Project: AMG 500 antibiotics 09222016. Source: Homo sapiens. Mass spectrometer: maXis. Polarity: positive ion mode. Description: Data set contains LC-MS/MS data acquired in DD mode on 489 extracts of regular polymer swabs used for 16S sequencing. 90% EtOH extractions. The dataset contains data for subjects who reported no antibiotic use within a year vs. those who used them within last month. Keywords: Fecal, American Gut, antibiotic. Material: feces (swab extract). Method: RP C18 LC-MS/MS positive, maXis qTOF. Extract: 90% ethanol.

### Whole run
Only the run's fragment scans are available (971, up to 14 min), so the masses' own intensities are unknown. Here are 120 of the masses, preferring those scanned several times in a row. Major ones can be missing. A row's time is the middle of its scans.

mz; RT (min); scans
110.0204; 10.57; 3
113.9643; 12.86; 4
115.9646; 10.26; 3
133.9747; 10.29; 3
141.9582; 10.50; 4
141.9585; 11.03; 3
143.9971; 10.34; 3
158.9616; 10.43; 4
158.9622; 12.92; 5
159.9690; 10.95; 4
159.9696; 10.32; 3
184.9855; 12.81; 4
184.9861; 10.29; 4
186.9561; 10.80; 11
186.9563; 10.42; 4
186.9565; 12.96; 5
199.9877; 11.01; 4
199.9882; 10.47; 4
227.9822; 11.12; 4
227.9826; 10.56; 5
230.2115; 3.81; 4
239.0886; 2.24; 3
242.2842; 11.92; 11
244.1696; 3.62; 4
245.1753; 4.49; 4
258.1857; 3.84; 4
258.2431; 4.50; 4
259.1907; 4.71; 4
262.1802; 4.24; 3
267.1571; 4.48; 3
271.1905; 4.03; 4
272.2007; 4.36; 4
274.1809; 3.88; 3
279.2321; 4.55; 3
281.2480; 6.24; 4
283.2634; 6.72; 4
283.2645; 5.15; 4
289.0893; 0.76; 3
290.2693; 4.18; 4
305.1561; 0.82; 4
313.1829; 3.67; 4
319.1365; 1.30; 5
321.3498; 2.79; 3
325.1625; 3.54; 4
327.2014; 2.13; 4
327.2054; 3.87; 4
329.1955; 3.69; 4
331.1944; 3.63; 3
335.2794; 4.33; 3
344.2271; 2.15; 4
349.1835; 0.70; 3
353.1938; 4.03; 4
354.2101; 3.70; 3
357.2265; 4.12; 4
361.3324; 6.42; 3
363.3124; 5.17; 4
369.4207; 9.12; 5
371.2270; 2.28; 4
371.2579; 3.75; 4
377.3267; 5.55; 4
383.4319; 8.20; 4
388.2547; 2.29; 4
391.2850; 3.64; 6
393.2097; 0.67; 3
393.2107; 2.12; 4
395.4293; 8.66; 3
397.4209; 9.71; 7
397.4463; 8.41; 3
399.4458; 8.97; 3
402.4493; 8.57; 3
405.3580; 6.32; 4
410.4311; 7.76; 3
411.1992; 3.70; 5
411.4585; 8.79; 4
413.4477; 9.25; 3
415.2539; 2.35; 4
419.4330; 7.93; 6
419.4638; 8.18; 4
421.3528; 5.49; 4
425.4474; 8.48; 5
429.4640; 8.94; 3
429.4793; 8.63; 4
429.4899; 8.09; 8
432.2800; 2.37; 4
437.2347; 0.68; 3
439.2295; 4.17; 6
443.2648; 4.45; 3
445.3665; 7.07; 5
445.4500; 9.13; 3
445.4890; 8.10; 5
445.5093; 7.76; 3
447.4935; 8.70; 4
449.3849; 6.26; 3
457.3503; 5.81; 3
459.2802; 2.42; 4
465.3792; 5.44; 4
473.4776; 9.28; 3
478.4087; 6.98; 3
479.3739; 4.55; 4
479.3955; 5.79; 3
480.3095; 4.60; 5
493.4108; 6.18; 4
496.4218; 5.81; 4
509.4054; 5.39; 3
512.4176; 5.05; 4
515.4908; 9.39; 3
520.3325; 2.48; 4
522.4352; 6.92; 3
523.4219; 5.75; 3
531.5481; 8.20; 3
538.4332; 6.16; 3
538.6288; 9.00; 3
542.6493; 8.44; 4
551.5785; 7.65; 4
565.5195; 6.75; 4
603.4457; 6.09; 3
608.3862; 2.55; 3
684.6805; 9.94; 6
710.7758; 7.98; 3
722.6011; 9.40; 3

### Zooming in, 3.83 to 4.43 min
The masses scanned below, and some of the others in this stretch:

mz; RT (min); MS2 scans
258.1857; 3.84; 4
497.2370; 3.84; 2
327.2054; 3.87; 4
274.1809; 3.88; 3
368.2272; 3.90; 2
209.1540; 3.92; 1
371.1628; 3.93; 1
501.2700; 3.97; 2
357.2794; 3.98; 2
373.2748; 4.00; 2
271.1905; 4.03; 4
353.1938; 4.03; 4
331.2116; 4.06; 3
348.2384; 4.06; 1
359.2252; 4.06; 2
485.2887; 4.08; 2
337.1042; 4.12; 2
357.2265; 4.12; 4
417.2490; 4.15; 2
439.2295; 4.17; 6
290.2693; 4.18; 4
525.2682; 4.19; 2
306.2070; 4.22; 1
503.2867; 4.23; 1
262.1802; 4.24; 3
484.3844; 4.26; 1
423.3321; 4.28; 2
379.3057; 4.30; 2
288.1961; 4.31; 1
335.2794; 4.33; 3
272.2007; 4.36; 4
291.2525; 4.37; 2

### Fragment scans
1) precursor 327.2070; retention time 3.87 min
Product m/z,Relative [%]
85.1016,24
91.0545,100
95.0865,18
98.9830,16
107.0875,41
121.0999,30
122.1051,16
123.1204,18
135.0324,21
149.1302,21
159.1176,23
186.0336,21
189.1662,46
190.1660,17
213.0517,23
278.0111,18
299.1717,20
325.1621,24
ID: Best ion formula, uncertain: C20H27N2O2+.

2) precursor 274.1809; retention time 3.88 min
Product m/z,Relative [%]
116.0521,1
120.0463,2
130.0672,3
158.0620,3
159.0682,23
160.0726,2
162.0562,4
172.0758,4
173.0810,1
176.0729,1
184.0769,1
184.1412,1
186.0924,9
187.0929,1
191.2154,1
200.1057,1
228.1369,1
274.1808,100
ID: Tentative formulas, best first: C17H24NO2+, score 0.83. The first would be C17H23NO2 as [M+H]+. Under C17H24NO2+: fragment formulas: 228.1369 C15H18NO+, 200.1057 C13H14NO+, 186.0924 C12H12NO+, 172.0758 C11H10NO+.

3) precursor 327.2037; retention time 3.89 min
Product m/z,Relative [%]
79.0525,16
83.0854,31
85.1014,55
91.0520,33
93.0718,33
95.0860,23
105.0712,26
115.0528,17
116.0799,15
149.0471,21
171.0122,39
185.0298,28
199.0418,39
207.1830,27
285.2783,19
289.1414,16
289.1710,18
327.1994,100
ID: Small ions: 95.0860 C7H11+, 85.1014 C6H13+, 83.0854 C6H11+.

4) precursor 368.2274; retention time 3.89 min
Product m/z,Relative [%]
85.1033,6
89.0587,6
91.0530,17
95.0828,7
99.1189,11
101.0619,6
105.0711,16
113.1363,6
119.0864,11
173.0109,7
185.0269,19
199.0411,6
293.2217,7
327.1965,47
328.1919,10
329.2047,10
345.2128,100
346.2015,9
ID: Small ions: 119.0864 C9H11+, 89.0587 C4H9O2+.

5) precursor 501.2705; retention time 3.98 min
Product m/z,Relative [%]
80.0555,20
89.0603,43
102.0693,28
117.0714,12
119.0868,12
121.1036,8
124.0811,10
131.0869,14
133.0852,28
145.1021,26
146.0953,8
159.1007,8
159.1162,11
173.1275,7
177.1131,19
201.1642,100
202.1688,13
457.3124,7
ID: Best ion formula, uncertain: C25H41O10+. This scan alone may not settle the call.
Peak formulas, by exact mass:
  89.0603 C4H9O2+
  133.0852 C6H13O3+
  145.1021 C11H13+
  159.1007 C8H15O3+
  159.1162 C12H15+
  177.1131 C8H17O4+
  201.1642 C15H21+

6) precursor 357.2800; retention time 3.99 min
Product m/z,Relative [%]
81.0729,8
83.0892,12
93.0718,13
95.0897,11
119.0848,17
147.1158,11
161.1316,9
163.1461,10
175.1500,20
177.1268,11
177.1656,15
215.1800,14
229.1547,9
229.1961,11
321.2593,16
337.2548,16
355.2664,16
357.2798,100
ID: Composition C24H37O2+; not identified further.

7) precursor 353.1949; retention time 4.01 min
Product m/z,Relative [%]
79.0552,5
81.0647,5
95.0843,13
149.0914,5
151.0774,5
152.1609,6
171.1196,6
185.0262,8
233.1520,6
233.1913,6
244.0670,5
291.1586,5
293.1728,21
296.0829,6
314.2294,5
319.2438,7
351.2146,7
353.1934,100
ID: Best ion formula, uncertain: C17H30NaO6+. This scan alone may not settle the call.

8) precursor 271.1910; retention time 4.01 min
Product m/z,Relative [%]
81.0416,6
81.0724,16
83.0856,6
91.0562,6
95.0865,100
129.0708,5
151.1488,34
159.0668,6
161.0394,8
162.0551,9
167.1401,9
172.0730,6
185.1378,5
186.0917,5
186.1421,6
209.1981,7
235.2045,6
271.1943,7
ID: C15H27O4+; most likely C15H26O4 as [M+H]+. No structure assigned. This scan alone may not settle the call.
Peak formulas, by exact mass:
  83.0856 C6H11+
  95.0865 C7H11+
  129.0708 C10H9+
  151.1488 C11H19+

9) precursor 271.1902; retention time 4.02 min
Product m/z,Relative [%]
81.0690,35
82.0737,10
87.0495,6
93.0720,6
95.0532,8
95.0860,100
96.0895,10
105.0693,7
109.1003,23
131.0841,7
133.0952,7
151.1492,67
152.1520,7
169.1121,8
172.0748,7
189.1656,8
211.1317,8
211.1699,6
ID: C15H27O4+; most likely C15H26O4 as [M+H]+. No structure assigned. This scan alone may not settle the call.
Peak formulas, by exact mass:
  81.0690 C6H9+
  95.0860 C7H11+
  105.0693 C8H9+
  109.1003 C8H13+
  211.1317 C12H19O3+
  211.1699 C13H23O2+

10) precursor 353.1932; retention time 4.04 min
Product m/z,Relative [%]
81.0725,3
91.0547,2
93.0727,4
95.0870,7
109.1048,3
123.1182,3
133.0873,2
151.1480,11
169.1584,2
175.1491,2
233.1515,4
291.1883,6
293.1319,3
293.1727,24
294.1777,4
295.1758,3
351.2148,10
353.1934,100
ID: Best ion formula, uncertain: C17H30NaO6+. This scan alone may not settle the call.

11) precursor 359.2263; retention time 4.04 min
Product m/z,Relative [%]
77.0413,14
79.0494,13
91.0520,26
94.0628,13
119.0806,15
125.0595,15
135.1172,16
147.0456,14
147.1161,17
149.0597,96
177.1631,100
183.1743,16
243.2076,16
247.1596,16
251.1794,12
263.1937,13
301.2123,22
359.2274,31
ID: Small ions: 147.1161 C11H15+, 135.1172 C10H15+, 119.0806 C4H11N2O2+.

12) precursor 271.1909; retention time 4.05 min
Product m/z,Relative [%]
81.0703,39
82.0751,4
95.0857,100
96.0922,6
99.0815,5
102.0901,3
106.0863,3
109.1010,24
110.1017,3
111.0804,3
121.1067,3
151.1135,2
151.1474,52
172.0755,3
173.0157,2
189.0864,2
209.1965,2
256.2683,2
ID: C15H27O4+; most likely C15H26O4 as [M+H]+. No structure assigned.
Peak formulas, by exact mass:
  81.0703 C6H9+
  95.0857 C7H11+
  109.1010 C8H13+
  151.1474 C11H19+

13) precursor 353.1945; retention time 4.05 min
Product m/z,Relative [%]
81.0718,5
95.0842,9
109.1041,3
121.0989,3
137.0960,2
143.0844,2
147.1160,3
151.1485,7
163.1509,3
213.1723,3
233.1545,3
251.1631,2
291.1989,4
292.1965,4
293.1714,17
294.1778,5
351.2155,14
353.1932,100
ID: Best ion formula, uncertain: C17H30NaO6+. This scan alone may not settle the call.

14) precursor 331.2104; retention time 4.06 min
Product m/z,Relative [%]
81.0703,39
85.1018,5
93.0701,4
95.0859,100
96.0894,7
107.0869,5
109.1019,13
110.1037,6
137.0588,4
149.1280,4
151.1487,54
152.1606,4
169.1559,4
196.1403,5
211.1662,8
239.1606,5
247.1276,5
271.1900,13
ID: Best ion formula, uncertain: C17H31O6+.
Peak formulas, by exact mass:
  81.0703 C6H9+
  85.1018 C6H13+
  95.0859 C7H11+
  109.1019 C8H13+
  137.0588 C8H9O2+
  151.1487 C11H19+
  271.1900 C15H27O4+

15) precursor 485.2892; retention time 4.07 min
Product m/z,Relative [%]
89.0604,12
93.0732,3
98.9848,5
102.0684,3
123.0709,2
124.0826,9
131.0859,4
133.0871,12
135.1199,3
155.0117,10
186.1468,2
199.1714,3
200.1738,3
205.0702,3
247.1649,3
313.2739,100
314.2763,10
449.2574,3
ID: Probably LPG 16:0, C22H45O9P, as [M+H]+.
Peak formulas, by exact mass:
  89.0604 C4H9O2+
  98.9848 H4O4P+
  313.2739 C19H37O3+

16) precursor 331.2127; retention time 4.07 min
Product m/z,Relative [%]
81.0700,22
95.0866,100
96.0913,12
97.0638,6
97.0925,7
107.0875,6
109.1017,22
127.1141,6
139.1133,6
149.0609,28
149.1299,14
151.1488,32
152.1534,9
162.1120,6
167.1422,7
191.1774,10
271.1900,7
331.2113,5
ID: Best ion formula, uncertain: C17H31O6+.

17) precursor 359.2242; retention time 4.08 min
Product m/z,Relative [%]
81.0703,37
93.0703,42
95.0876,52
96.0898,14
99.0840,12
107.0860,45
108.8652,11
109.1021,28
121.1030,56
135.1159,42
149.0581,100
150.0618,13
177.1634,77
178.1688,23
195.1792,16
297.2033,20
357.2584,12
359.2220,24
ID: Small ions: 109.1021 C8H13+, 107.0860 C8H11+, 93.0703 C7H9+, 81.0703 C6H9+.

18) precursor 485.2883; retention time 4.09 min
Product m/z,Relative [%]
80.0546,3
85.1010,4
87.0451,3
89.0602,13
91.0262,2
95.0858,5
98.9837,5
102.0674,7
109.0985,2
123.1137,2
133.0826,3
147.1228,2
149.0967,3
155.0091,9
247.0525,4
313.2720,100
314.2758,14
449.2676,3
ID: A weak lead: LPG 16:0, C22H45O9P, [M+H]+.
Peak formulas, by exact mass:
  89.0602 C4H9O2+
  95.0858 C7H11+
  98.9837 H4O4P+
  313.2720 C19H37O3+

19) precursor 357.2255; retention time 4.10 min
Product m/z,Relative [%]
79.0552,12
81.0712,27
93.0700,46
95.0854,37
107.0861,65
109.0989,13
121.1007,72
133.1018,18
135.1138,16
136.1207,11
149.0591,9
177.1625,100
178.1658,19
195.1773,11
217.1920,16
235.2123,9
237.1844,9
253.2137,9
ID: C19H33O6+; most likely C19H32O6 as [M+H]+. No structure assigned.
Peak formulas, by exact mass:
  79.0552 C6H7+
  93.0700 C7H9+
  95.0854 C7H11+
  107.0861 C8H11+
  121.1007 C9H13+
  133.1018 C10H13+
  149.0591 C9H9O2+
  177.1625 C13H21+
  237.1844 C15H25O2+

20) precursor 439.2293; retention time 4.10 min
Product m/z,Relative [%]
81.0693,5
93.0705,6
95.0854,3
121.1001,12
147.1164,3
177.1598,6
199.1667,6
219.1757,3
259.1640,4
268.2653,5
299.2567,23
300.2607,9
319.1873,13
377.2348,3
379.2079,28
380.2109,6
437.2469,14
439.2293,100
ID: C21H36NaO8+; most likely C21H36O8 as [M+Na]+. No structure assigned.
Peak formulas, by exact mass:
  81.0693 C6H9+
  93.0705 C7H9+
  95.0854 C7H11+
  121.1001 C9H13+
  147.1164 C11H15+
  299.2567 C18H35O3+
  319.1873 C17H28NaO4+
  379.2079 C19H32NaO6+
  439.2293 C21H36NaO8+ (precursor)

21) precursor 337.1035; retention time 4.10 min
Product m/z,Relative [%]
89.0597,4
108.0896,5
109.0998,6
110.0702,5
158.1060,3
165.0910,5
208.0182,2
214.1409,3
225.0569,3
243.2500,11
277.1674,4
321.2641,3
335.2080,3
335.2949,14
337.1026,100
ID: Best ion formula, uncertain: C18H18NaO5+. Another ion of the same compound would help confirm this.

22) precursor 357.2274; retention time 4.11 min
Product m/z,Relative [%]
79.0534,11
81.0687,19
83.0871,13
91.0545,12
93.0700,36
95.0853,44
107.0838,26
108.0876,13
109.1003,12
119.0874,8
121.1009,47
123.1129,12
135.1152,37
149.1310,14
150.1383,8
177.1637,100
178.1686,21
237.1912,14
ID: C19H33O6+; most likely C19H32O6 as [M+H]+. No structure assigned. This scan alone may not settle the call.
Peak formulas, by exact mass:
  79.0534 C6H7+
  91.0545 C7H7+
  93.0700 C7H9+
  95.0853 C7H11+
  109.1003 C8H13+
  121.1009 C9H13+
  177.1637 C13H21+
Candidates for C19H34O7 [M+H-H2O]+, with the chance of each:
  CC1=C(CCC(C)OC2OC(CO)C(O)C(O)C2O)C(C)(C)CC(O)C1 (17%)
  other (83%)

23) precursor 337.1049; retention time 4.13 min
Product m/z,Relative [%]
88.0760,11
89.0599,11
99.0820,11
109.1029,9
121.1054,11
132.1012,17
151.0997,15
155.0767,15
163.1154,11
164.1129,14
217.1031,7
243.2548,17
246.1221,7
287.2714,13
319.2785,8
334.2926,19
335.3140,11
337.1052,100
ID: Composition C18H18NaO5+; not identified further. Another ion of the same compound would help confirm this. Much of the strong signal is not assigned to this ion.

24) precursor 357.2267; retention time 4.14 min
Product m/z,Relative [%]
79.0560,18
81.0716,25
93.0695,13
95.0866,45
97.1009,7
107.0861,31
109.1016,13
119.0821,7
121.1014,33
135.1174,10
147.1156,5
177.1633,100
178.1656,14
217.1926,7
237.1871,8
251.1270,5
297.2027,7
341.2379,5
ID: C19H33O6+; most likely C19H32O6 as [M+H]+. No structure assigned. This scan alone may not settle the call.
Peak formulas, by exact mass:
  93.0695 C7H9+
  97.1009 C7H13+
  107.0861 C8H11+
  109.1016 C8H13+
  121.1014 C9H13+
  135.1174 C10H15+
  177.1633 C13H21+
Candidates for C19H34O7 [M+H-H2O]+, with the chance of each:
  CC1=C(CCC(C)OC2OC(CO)C(O)C(O)C2O)C(C)(C)CC(O)C1 (17%)
  other (83%)

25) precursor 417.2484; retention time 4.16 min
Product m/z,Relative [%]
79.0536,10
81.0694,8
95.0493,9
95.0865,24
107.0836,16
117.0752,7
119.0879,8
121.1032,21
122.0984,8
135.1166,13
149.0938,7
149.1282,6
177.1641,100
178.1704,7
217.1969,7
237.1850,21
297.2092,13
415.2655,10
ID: Elutes with scan 20, and together they fit one molecule, C21H36O8, as [M+Na]+ there and [M+H]+ here. That would make the ion C21H37O8+.
Peak formulas, by exact mass:
  79.0536 C6H7+
  81.0694 C6H9+
  95.0493 C6H7O+
  135.1166 C10H15+
  177.1641 C13H21+
  237.1850 C15H25O2+

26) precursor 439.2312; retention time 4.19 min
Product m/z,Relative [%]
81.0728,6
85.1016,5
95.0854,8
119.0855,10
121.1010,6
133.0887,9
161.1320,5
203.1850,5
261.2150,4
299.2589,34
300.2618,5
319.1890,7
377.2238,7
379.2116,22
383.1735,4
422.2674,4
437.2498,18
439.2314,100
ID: Best ion formula, uncertain: C21H36NaO8+. This scan alone may not settle the call.
Peak formulas, by exact mass:
  85.1016 C6H13+
  95.0854 C7H11+
  119.0855 C9H11+
  121.1010 C9H13+
  161.1320 C12H17+
  299.2589 C18H35O3+
  379.2116 C21H31O6+
  439.2314 C21H36NaO8+ (precursor)

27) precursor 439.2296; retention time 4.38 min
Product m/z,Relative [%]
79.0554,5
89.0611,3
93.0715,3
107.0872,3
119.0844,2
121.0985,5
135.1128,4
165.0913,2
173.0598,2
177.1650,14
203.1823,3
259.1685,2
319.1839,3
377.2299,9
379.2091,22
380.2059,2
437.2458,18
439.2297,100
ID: Best ion formula, uncertain: C21H36NaO8+. This scan alone may not settle the call.

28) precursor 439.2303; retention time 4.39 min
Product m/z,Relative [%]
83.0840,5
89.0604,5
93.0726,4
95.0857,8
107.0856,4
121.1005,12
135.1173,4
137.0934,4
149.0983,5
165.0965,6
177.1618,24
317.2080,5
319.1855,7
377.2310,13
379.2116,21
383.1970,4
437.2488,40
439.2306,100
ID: C21H36NaO8+; most likely C21H36O8 as [M+Na]+. No structure assigned. Class: Carboxylic acids and derivatives. This scan alone may not settle the call.
Peak formulas, by exact mass:
  89.0604 C4H9O2+
  95.0857 C7H11+
  107.0856 C8H11+
  121.1005 C9H13+
  135.1173 C10H15+
  137.0934 C7H14NaO+
  317.2080 C18H30NaO3+
  377.2310 C20H34NaO5+
  379.2116 C21H31O6+
  439.2306 C21H36NaO8+ (precursor)

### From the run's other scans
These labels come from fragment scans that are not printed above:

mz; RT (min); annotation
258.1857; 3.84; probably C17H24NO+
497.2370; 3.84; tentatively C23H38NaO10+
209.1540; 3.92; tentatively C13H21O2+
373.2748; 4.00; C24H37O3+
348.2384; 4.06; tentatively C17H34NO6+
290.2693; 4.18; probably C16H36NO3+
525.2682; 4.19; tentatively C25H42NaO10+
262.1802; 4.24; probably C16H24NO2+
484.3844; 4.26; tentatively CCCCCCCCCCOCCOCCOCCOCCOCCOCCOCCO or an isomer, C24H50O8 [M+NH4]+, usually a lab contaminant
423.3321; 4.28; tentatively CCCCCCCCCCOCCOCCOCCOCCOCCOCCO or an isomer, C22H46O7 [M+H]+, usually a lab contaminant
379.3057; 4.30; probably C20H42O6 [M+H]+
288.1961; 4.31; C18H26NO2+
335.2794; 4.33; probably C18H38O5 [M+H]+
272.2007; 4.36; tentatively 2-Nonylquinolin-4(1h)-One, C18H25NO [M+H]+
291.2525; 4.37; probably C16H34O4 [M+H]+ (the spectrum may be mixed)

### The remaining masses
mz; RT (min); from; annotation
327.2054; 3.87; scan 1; tentatively C20H27N2O2+
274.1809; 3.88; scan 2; unknown
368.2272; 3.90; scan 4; unknown
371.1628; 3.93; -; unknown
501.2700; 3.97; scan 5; tentatively C25H41O10+
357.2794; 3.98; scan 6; probably C24H37O2+
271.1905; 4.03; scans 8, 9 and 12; probably C15H26O4 [M+H]+
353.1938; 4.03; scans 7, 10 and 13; tentatively C17H30NaO6+
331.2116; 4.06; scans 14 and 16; tentatively C17H31O6+
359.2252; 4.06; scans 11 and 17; unknown
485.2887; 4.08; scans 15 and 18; likely LPG 16:0, C22H45O9P [M+H]+
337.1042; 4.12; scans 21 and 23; tentatively C18H18NaO5+
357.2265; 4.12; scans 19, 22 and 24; probably C19H32O6 [M+H]+
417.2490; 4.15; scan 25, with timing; probably [M+H]+ of the molecule that gives 439.2295 (C21H36O8)
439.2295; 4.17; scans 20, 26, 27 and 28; probably C21H36O8 [M+Na]+
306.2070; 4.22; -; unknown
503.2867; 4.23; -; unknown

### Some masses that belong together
- At 4.17 min, 2 masses probably come from one molecule, C21H36O8: 439.2295 [M+Na]+ and 417.2490 [M+H]+.